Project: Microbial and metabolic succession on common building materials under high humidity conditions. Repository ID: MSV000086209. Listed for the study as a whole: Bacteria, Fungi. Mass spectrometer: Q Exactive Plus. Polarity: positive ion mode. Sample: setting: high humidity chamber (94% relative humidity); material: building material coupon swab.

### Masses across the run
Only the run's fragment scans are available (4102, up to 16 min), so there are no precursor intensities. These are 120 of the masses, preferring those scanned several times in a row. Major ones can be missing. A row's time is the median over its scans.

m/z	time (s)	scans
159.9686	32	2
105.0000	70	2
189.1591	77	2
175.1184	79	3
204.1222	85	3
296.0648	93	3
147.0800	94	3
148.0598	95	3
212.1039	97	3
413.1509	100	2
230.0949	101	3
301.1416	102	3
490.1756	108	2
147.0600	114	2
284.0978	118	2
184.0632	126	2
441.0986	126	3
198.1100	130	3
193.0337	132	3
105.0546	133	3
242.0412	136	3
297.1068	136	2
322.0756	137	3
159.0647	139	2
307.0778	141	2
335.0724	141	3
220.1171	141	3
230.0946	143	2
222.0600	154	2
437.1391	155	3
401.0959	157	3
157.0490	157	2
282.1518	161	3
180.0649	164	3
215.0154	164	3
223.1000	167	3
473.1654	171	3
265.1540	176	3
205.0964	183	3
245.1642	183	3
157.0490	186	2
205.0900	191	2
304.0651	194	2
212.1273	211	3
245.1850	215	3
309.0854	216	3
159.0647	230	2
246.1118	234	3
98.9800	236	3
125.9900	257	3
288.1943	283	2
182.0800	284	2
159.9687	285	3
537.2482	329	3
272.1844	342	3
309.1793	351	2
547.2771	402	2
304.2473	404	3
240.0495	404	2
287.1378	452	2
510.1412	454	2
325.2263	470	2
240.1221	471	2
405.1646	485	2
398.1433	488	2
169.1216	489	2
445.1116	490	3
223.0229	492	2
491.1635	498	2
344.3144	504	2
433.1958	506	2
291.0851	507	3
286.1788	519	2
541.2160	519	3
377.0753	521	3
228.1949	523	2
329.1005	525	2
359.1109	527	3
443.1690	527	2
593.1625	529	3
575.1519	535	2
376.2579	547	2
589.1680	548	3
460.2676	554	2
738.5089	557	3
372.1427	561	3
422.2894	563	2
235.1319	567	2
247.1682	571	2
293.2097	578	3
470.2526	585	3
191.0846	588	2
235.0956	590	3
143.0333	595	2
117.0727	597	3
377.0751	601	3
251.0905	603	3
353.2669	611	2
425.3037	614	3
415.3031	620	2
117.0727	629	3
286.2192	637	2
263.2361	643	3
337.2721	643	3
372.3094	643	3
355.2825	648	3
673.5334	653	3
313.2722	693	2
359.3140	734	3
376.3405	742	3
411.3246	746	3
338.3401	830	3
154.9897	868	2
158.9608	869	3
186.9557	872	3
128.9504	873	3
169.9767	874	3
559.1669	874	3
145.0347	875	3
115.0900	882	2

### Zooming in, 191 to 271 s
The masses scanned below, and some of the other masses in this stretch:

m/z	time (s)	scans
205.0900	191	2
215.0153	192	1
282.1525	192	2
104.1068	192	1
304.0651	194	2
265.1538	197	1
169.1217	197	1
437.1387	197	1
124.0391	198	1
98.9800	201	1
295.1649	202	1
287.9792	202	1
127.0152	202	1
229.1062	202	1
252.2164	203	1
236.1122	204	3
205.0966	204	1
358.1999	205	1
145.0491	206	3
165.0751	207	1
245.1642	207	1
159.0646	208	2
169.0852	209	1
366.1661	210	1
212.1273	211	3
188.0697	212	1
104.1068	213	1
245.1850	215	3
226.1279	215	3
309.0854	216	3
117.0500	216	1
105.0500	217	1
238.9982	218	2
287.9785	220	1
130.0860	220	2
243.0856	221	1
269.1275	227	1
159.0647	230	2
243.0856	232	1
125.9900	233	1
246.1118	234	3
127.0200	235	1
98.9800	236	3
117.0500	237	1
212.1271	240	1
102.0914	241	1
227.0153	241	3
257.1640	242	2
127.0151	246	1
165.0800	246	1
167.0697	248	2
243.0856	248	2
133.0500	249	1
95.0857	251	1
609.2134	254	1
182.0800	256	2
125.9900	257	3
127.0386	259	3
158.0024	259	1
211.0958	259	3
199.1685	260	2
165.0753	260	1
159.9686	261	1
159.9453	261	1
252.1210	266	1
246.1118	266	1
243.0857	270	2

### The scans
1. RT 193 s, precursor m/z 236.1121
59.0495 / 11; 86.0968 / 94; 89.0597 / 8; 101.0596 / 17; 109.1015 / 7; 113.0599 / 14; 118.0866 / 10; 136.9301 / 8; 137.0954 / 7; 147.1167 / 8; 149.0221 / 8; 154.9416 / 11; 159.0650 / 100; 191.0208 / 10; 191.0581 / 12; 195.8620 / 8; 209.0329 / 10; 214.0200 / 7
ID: Composition C9H18NO6+; not identified further. Estimated probability 0.96.
Annotated peaks:
  59.0495 C3H7O+
  89.0597 C4H9O2+
  101.0596 C5H9O2+
  109.1015 C8H13+
  113.0599 C6H9O2+
  159.0650 C7H11O4+

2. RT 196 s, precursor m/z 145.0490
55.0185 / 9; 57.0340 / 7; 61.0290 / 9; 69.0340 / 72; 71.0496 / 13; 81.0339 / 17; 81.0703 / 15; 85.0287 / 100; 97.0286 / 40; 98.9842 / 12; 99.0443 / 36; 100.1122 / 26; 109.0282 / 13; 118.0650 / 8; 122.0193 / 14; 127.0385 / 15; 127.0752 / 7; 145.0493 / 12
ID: Composition C6H9O4+; not identified further. May be an in-source fragment. Estimated probability 1.00.
Annotated peaks:
  55.0185 C3H3O+
  57.0340 C3H5O+
  61.0290 C2H5O2+
  69.0340 C4H5O+
  71.0496 C4H7O+
  81.0339 C5H5O+
  85.0287 C4H5O2+
  97.0286 C5H5O2+
  99.0443 C5H7O2+
  109.0282 C6H5O2+
  127.0385 C6H7O3+
  145.0493 C6H9O4+ precursor

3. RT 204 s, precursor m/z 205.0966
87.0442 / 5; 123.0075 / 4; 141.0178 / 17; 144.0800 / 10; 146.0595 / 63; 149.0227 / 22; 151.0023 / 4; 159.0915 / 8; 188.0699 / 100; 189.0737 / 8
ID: Tryptophan, C11H12N2O2, [M+H]+, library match (level 2). SMILES NC(Cc1c[nH]c2ccccc12)C(=O)O The isomer O=C(O)CNCc1c[nH]c2ccccc12 fits about as well.
Annotated peaks:
  144.0800 C10H10N+
  146.0595 C9H8NO+
  159.0915 C10H11N2+
  188.0699 C11H10NO2+

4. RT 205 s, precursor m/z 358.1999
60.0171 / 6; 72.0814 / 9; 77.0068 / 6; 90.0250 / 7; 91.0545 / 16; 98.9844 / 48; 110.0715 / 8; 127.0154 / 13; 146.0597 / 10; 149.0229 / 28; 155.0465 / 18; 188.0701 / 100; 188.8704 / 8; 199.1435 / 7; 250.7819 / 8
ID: Composition C21H28NO4+; not identified further. Estimated probability 0.96.
Annotated peaks:
  72.0814 C4H10N+
  91.0545 C7H7+
  146.0597 C9H8NO+
  149.0229 C8H5O3+
  188.0701 C11H10NO2+

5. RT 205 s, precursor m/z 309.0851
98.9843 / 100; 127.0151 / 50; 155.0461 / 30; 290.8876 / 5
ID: Composition C8H23O8P2+; not identified further. Estimated probability 0.95.
Annotated peaks:
  98.9843 H4O4P+
  127.0151 C2H8O4P+
  155.0461 C4H12O4P+

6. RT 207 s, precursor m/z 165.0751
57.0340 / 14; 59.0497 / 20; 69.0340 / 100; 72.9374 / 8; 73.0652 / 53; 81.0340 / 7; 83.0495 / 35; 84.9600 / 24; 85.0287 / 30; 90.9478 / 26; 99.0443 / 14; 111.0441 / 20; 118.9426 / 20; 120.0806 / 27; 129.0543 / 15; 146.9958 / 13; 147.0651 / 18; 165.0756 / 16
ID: Formula C6H14O6, ion [M+H-H2O]+. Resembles Mannitol (OCC(O)C(O)C(O)C(O)CO) but not peak for peak; possibly an isomer.
Annotated peaks:
  57.0340 C3H5O+
  69.0340 C4H5O+
  81.0340 C5H5O+
  83.0495 C5H7O+
  85.0287 C4H5O2+
  99.0443 C5H7O2+
  111.0441 C6H7O2+
  129.0543 C6H9O3+
  147.0651 C6H11O4+
  165.0756 C6H13O5+ precursor

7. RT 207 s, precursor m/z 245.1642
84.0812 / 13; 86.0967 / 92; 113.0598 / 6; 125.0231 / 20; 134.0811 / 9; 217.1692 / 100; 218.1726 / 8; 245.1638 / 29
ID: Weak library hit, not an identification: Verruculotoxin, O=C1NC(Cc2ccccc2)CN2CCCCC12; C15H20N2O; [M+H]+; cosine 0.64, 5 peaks. Ranked ion formulas (unconfirmed): C15H21N2O+ 0.60. Top candidate: [M+H]+ of C15H20N2O. Under C15H21N2O+: peaks explained: 217.1692 C14H21N2+, 86.0967 C5H12N+, 84.0812 C5H10N+. Precursor loses CO to 217.1692.

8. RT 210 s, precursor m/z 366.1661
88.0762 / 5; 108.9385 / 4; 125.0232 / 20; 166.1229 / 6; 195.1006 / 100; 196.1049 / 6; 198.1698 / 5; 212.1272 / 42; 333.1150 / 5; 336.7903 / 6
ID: Ranked ion formulas (unconfirmed): C15H29NO7P+ 0.12. Fragments with one fitting formula: 166.1229 C10H16NO+, 125.0232 C6H5O3+, 88.0762 C4H10NO+.

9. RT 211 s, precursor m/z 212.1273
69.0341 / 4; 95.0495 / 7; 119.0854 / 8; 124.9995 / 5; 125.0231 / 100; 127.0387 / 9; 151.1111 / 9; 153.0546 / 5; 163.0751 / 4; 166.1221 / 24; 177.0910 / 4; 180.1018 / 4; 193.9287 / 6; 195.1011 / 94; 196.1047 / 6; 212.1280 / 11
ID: Composition C11H18NO3+; not identified further. Estimated probability 1.00.
Annotated peaks:
  69.0341 C4H5O+
  95.0495 C6H7O+
  119.0854 C9H11+
  125.0231 C6H5O3+
  127.0387 C6H7O3+
  151.1111 C10H15O+
  153.0546 C8H9O3+
  163.0751 C10H11O2+
  166.1221 C10H16NO+
  177.0910 C11H13O2+
  180.1018 C10H14NO2+
  195.1011 C11H15O3+
  212.1280 C11H18NO3+ precursor

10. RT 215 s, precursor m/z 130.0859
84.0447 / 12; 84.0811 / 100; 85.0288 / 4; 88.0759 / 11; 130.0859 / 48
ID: Ion C6H12NO2+, likely [M+H]+ of C6H11NO2; structure open. Estimated probability 0.94.
Annotated peaks:
  84.0447 C4H6NO+
  84.0811 C5H10N+
  85.0288 C4H5O2+
  88.0759 C4H10NO+
  130.0859 C6H12NO2+ precursor

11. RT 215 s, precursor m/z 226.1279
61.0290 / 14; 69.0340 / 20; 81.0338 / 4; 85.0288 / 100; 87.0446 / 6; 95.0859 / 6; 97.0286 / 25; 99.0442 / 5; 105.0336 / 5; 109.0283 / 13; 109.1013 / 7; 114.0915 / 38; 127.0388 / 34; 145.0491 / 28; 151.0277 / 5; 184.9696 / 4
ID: Composition C8H20NO6+; not identified further. Estimated probability 1.00.
Annotated peaks:
  61.0290 C2H5O2+
  69.0340 C4H5O+
  81.0338 C5H5O+
  85.0288 C4H5O2+
  87.0446 C4H7O2+
  95.0859 C7H11+
  97.0286 C5H5O2+
  99.0442 C5H7O2+
  105.0336 C7H5O+
  109.0283 C6H5O2+
  127.0388 C6H7O3+
  145.0491 C6H9O4+

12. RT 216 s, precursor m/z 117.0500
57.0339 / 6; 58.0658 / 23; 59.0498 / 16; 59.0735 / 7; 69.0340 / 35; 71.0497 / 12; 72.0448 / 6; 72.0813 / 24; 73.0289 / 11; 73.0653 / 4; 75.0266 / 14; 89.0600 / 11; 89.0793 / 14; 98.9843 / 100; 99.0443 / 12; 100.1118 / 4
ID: Fragments with one fitting formula: 58.0658 C3H8N+.

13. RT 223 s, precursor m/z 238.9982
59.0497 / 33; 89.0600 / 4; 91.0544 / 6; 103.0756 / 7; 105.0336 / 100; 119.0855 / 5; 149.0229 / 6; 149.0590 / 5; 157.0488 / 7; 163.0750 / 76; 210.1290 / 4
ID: Fragments with one fitting formula: 59.0497 C3H7O+.

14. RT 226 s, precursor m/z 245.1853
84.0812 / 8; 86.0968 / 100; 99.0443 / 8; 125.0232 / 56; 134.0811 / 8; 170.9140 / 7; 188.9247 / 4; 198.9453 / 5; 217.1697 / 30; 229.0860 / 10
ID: Ion C12H25N2O3+, likely [M+H]+ of C12H24N2O3; structure open. Estimated probability 0.92. Class: Carboxylic acids and derivatives.
Annotated peaks:
  84.0812 C5H10N+
  86.0968 C5H12N+
  99.0443 C5H7O2+
  125.0232 C6H5O3+
  134.0811 C5H12NO3+
Structure candidates for C12H24N2O3 [M+H]+, most likely first:
  Isoleucylisoleucine, CCC(C)C(N)C(=O)NC(C(=O)O)C(C)CC (6%)
  Leucylleucine, CC(C)CC(N)C(=O)NC(CC(C)C)C(=O)O (4%)
  none of these (90%)

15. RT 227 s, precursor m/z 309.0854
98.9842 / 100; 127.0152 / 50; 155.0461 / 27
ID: Composition C8H23O8P2+; not identified further. Estimated probability 0.95.
Annotated peaks:
  98.9842 H4O4P+
  127.0152 C2H8O4P+
  155.0461 C4H12O4P+

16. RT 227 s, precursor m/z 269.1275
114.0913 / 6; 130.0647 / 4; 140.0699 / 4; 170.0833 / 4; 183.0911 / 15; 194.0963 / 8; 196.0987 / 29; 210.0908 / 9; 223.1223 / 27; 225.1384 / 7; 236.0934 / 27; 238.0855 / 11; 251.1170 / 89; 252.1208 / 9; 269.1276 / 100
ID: Ion C16H17N2O2+, likely [M+H]+ of C16H16N2O2; structure open. Estimated probability 0.87.
Annotated peaks:
  114.0913 C6H12NO+
  130.0647 C9H8N+
  140.0699 C7H10NO2+
  183.0911 C12H11N2+
  194.0963 C14H12N+
  196.0987 C13H12N2+•
  210.0908 C14H12NO+
  223.1223 C15H15N2+
  225.1384 C15H17N2+
  236.0934 C15H12N2O+•
  238.0855 C15H12NO2+
  251.1170 C16H15N2O+
  269.1276 C16H17N2O2+ precursor
Structure candidates for C16H16N2O2 [M+H]+, most likely first:
  Rugulovasine B, CNC1Cc2c[nH]c3cccc(c23)C12C=C(C)C(=O)O2 (48%)
  CC1=CC2(O)c3cccc4[nH]cc(c34)CC2N(C)C1=O (17%)
  none of these (35%)

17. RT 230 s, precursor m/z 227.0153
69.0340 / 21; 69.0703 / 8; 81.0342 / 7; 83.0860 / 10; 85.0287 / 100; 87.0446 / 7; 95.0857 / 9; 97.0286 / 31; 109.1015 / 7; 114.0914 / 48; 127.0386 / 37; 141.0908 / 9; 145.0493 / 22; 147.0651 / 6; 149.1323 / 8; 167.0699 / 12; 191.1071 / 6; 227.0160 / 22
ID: Fragments with one fitting formula: 127.0386 C6H7O3+, 97.0286 C5H5O2+, 87.0446 C4H7O2+, 85.0287 C4H5O2+, 69.0340 C4H5O+.

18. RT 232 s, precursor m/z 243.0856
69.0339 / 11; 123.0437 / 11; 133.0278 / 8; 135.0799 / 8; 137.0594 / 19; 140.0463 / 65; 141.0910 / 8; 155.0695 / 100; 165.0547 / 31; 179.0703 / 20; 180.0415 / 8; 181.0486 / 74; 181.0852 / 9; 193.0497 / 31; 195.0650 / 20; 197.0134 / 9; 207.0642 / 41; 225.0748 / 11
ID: Ion C11H15O6+, likely [M+H]+ of C11H14O6; structure open. Estimated probability 0.97.
Annotated peaks:
  69.0339 C4H5O+
  123.0437 C7H7O2+
  133.0278 C8H5O2+
  135.0799 C9H11O+
  137.0594 C8H9O2+
  140.0463 C7H8O3+•
  141.0910 C8H13O2+
  155.0695 C8H11O3+
  165.0547 C9H9O3+
  179.0703 C10H11O3+
  181.0486 C9H9O4+
  181.0852 C10H13O3+
  193.0497 C10H9O4+
  195.0650 C10H11O4+
  207.0642 C11H11O4+
  225.0748 C11H13O5+
Structure candidates for C11H14O6 [M+H]+, most likely first:
  2,3-dihydroxy-1-(4-hydroxy-3,5-dimethoxyphenyl)propan-1-one, COc1cc(C(=O)C(O)CO)cc(OC)c1O (48%)
  methyl 2-hydroxy-2-(4-hydroxy-3,5-dimethoxyphenyl)acetate, COC(=O)C(O)c1cc(OC)c(O)c(OC)c1 (4%)
  none of these (48%)

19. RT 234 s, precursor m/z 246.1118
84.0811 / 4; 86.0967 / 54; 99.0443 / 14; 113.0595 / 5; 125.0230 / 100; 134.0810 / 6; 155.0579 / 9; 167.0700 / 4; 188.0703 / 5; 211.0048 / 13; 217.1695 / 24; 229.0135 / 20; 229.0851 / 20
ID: Composition C14H16NO3+; not identified further. Estimated probability 0.99.
Annotated peaks:
  84.0811 C5H10N+
  99.0443 C5H7O2+
  113.0595 C6H9O2+
  125.0230 C6H5O3+
  167.0700 C9H11O3+
  188.0703 C11H10NO2+
  229.0851 C14H13O3+

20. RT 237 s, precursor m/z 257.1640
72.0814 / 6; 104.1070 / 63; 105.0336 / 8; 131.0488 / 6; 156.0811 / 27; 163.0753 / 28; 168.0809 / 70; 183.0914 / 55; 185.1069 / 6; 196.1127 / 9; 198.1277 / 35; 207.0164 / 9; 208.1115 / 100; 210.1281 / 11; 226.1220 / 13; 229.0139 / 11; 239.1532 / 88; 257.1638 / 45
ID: [M+H]+ of C16H20N2O. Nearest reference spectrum Chanoclavine-I, CNC1Cc2c[nH]c3cccc(c23)C1C=C(C)CO; the fit is partial, so an isomer is as likely.
Annotated peaks:
  156.0811 C11H10N+
  168.0809 C12H10N+
  183.0914 C12H11N2+
  185.1069 C12H13N2+
  198.1277 C14H16N+
  208.1115 C15H14N+
  226.1220 C15H16NO+
  239.1532 C16H19N2+
  257.1638 C16H21N2O+ precursor

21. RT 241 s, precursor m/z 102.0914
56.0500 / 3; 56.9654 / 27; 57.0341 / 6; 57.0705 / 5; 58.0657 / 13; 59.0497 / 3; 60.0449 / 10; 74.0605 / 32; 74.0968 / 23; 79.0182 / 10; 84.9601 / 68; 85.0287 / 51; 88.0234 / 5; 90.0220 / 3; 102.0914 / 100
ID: Composition C5H12NO+; not identified further.

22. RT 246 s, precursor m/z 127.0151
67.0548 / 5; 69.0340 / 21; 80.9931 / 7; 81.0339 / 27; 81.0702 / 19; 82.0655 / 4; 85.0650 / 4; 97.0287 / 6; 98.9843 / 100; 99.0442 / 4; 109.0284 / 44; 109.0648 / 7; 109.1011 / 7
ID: [M+H]+ of C2H7O4P, probably Ethyl dihydrogen phosphate, CCOP(=O)(O)O.

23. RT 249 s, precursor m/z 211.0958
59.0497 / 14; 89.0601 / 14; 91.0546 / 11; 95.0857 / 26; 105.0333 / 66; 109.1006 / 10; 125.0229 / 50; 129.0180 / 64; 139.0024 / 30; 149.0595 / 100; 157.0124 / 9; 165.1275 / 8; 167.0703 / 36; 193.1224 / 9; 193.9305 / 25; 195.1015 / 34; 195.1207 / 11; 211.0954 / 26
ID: Ion C11H15O4+, likely [M+H]+ of C11H14O4; structure open. Estimated probability 0.99.
Annotated peaks:
  59.0497 C3H7O+
  89.0601 C4H9O2+
  91.0546 C7H7+
  95.0857 C7H11+
  105.0333 C7H5O+
  109.1006 C8H13+
  125.0229 C6H5O3+
  129.0180 C5H5O4+
  149.0595 C9H9O2+
  167.0703 C9H11O3+
  211.0954 C11H15O4+ precursor
Structure candidates for C11H14O4 [M+H]+, most likely first:
  2-(2-Hydroxyethoxy)ethyl benzoate, O=C(OCCOCCO)c1ccccc1 (44%)
  none of these (56%)

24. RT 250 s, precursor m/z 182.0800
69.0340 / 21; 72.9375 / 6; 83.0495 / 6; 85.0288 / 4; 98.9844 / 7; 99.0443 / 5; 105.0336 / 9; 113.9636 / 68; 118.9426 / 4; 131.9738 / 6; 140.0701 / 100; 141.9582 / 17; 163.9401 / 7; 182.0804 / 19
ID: Ion C9H12NO3+, likely [M+H]+ of C9H11NO3; structure open. Estimated probability 0.88.
Annotated peaks:
  69.0340 C4H5O+
  83.0495 C5H7O+
  85.0288 C4H5O2+
  99.0443 C5H7O2+
  105.0336 C7H5O+
  140.0701 C7H10NO2+
  182.0804 C9H12NO3+ precursor

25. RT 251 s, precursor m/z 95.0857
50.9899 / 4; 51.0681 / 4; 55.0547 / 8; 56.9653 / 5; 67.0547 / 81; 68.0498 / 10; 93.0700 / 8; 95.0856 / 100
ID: Composition C7H11+; not identified further. Estimated probability 1.00.
Annotated peaks:
  55.0547 C4H7+
  67.0547 C5H7+
  95.0856 C7H11+ precursor

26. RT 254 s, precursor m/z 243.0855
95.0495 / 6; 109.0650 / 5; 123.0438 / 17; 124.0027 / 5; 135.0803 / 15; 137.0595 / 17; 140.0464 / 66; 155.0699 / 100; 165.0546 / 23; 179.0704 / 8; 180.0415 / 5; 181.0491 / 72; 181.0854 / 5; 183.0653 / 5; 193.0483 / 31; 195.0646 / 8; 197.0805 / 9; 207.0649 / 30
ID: Ion C11H15O6+, likely [M+H]+ of C11H14O6; structure open. Estimated probability 0.96.
Annotated peaks:
  95.0495 C6H7O+
  109.0650 C7H9O+
  123.0438 C7H7O2+
  135.0803 C9H11O+
  137.0595 C8H9O2+
  140.0464 C7H8O3+•
  155.0699 C8H11O3+
  165.0546 C9H9O3+
  179.0704 C10H11O3+
  181.0491 C9H9O4+
  181.0854 C10H13O3+
  183.0653 C9H11O4+
  195.0646 C10H11O4+
  197.0805 C10H13O4+
  207.0649 C11H11O4+
Structure candidates for C11H14O6 [M+H]+, most likely first:
  2,3-dihydroxy-1-(4-hydroxy-3,5-dimethoxyphenyl)propan-1-one, COc1cc(C(=O)C(O)CO)cc(OC)c1O (48%)
  methyl 2-hydroxy-2-(4-hydroxy-3,5-dimethoxyphenyl)acetate, COC(=O)C(O)c1cc(OC)c(O)c(OC)c1 (4%)
  none of these (48%)

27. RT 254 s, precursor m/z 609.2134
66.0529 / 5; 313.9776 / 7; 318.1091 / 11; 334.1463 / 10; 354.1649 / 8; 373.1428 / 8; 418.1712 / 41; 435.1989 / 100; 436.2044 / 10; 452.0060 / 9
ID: Tentative composition C27H38NaO14+. Estimated probability 0.57.
Annotated peaks:
  318.1091 C17H18O6+•
  373.1428 C24H21O4+

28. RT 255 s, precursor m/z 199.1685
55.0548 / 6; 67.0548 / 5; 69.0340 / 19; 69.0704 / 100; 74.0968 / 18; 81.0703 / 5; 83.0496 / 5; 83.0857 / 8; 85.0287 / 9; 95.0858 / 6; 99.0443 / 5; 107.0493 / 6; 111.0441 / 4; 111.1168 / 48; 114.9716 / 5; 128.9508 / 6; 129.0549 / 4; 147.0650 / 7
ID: Composition C12H23O2+; not identified further. Estimated probability 1.00.
Annotated peaks:
  55.0548 C4H7+
  67.0548 C5H7+
  69.0340 C4H5O+
  69.0704 C5H9+
  81.0703 C6H9+
  83.0496 C5H7O+
  83.0857 C6H11+
  85.0287 C4H5O2+
  95.0858 C7H11+
  99.0443 C5H7O2+
  111.1168 C8H15+

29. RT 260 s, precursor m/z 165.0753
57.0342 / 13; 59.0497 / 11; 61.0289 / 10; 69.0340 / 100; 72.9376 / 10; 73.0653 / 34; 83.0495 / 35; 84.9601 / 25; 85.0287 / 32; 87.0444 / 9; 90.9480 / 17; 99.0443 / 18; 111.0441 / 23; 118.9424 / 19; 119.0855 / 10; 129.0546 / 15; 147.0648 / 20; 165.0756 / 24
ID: Ion C6H13O5+, likely [M+H]+ of C6H12O5; structure open. Estimated probability 0.73.
Annotated peaks:
  57.0342 C3H5O+
  59.0497 C3H7O+
  61.0289 C2H5O2+
  69.0340 C4H5O+
  73.0653 C4H9O+
  83.0495 C5H7O+
  85.0287 C4H5O2+
  87.0444 C4H7O2+
  99.0443 C5H7O2+
  111.0441 C6H7O2+
  129.0546 C6H9O3+
  147.0648 C6H11O4+
  165.0756 C6H13O5+ precursor
Structure candidates for C6H12O5 [M+H]+, most likely first:
  2-[(1R)-1,2-dihydroxyethyl]oxolane-3,4-diol, OCC(O)C1OCC(O)C1O (11%)
  1,5-anhydro-glucitol, OCC1OCC(O)C(O)C1O (10%)
  5-(hydroxymethyl)oxane-2,3,4-triol, OCC1COC(O)C(O)C1O (3%)
  none of these (76%)

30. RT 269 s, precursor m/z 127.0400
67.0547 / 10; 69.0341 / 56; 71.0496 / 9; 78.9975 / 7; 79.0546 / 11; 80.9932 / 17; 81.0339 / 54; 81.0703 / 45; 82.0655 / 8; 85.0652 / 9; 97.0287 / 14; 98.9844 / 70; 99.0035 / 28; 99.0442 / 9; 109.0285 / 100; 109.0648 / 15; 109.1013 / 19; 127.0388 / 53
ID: Composition C6H7O3+; not identified further. Estimated probability 0.92.
Annotated peaks:
  69.0341 C4H5O+
  71.0496 C4H7O+
  81.0339 C5H5O+
  97.0287 C5H5O2+
  99.0442 C5H7O2+
  109.0285 C6H5O2+
  127.0388 C6H7O3+ precursor

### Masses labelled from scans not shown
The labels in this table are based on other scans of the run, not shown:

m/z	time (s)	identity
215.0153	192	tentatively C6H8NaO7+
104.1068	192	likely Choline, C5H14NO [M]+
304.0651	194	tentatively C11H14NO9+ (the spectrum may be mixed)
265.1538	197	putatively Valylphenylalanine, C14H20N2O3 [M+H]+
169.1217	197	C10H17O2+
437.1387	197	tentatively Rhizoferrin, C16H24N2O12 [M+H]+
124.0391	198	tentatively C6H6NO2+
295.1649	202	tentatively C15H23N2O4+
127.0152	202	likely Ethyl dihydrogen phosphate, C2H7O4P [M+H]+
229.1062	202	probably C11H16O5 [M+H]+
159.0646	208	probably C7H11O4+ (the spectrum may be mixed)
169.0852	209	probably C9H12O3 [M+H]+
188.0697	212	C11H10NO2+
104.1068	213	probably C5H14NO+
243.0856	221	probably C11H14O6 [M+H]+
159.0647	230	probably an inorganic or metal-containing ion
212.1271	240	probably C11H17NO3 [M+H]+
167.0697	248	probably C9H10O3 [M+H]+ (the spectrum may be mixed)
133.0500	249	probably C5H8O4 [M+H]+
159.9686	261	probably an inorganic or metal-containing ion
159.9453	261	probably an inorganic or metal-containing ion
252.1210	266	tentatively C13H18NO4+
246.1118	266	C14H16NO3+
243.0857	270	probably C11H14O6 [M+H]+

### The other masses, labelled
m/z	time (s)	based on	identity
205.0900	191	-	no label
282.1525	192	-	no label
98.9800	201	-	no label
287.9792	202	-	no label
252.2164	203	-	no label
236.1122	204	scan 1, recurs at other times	C9H18NO6+ (perhaps background, or a peak's tail)
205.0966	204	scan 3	putatively Tryptophan or an isomer, C11H12N2O2 [M+H]+
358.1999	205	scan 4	C21H28NO4+
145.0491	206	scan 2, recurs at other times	C6H9O4+ (perhaps background, or a peak's tail)
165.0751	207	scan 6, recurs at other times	tentatively Mannitol or an isomer, C6H14O6 [M+H-H2O]+ (perhaps background, or a peak's tail)
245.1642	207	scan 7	no label
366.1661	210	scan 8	no label
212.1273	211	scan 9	C11H18NO3+
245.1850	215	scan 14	probably C12H24N2O3 [M+H]+
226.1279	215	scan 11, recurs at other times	C8H20NO6+ (perhaps background, or a peak's tail)
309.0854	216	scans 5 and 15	C8H23O8P2+
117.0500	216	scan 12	no label
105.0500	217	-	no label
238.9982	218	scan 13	no label
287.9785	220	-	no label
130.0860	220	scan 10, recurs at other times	probably C6H11NO2 [M+H]+ (perhaps background, or a peak's tail)
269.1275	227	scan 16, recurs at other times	probably C16H16N2O2 [M+H]+ (perhaps background, or a peak's tail)
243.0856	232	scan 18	probably C11H14O6 [M+H]+
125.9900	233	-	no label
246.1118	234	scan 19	C14H16NO3+
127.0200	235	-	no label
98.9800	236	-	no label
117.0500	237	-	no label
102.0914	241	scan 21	probably C5H12NO+
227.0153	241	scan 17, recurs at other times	no label (perhaps background, or a peak's tail)
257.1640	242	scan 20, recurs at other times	tentatively Chanoclavine-I or an isomer, C16H20N2O [M+H]+ (perhaps background, or a peak's tail)
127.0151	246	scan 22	likely Ethyl dihydrogen phosphate, C2H7O4P [M+H]+
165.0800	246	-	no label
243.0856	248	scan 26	probably C11H14O6 [M+H]+
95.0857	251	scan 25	C7H11+
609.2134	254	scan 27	tentatively C27H38NaO14+
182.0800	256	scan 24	probably C9H11NO3 [M+H]+
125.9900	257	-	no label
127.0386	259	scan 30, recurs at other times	C6H7O3+ (perhaps background, or a peak's tail)
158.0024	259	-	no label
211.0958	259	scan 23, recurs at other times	probably C11H14O4 [M+H]+ (perhaps background, or a peak's tail)
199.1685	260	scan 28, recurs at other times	C12H23O2+ (perhaps background, or a peak's tail)
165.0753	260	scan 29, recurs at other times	probably C6H12O5 [M+H]+ (perhaps background, or a peak's tail)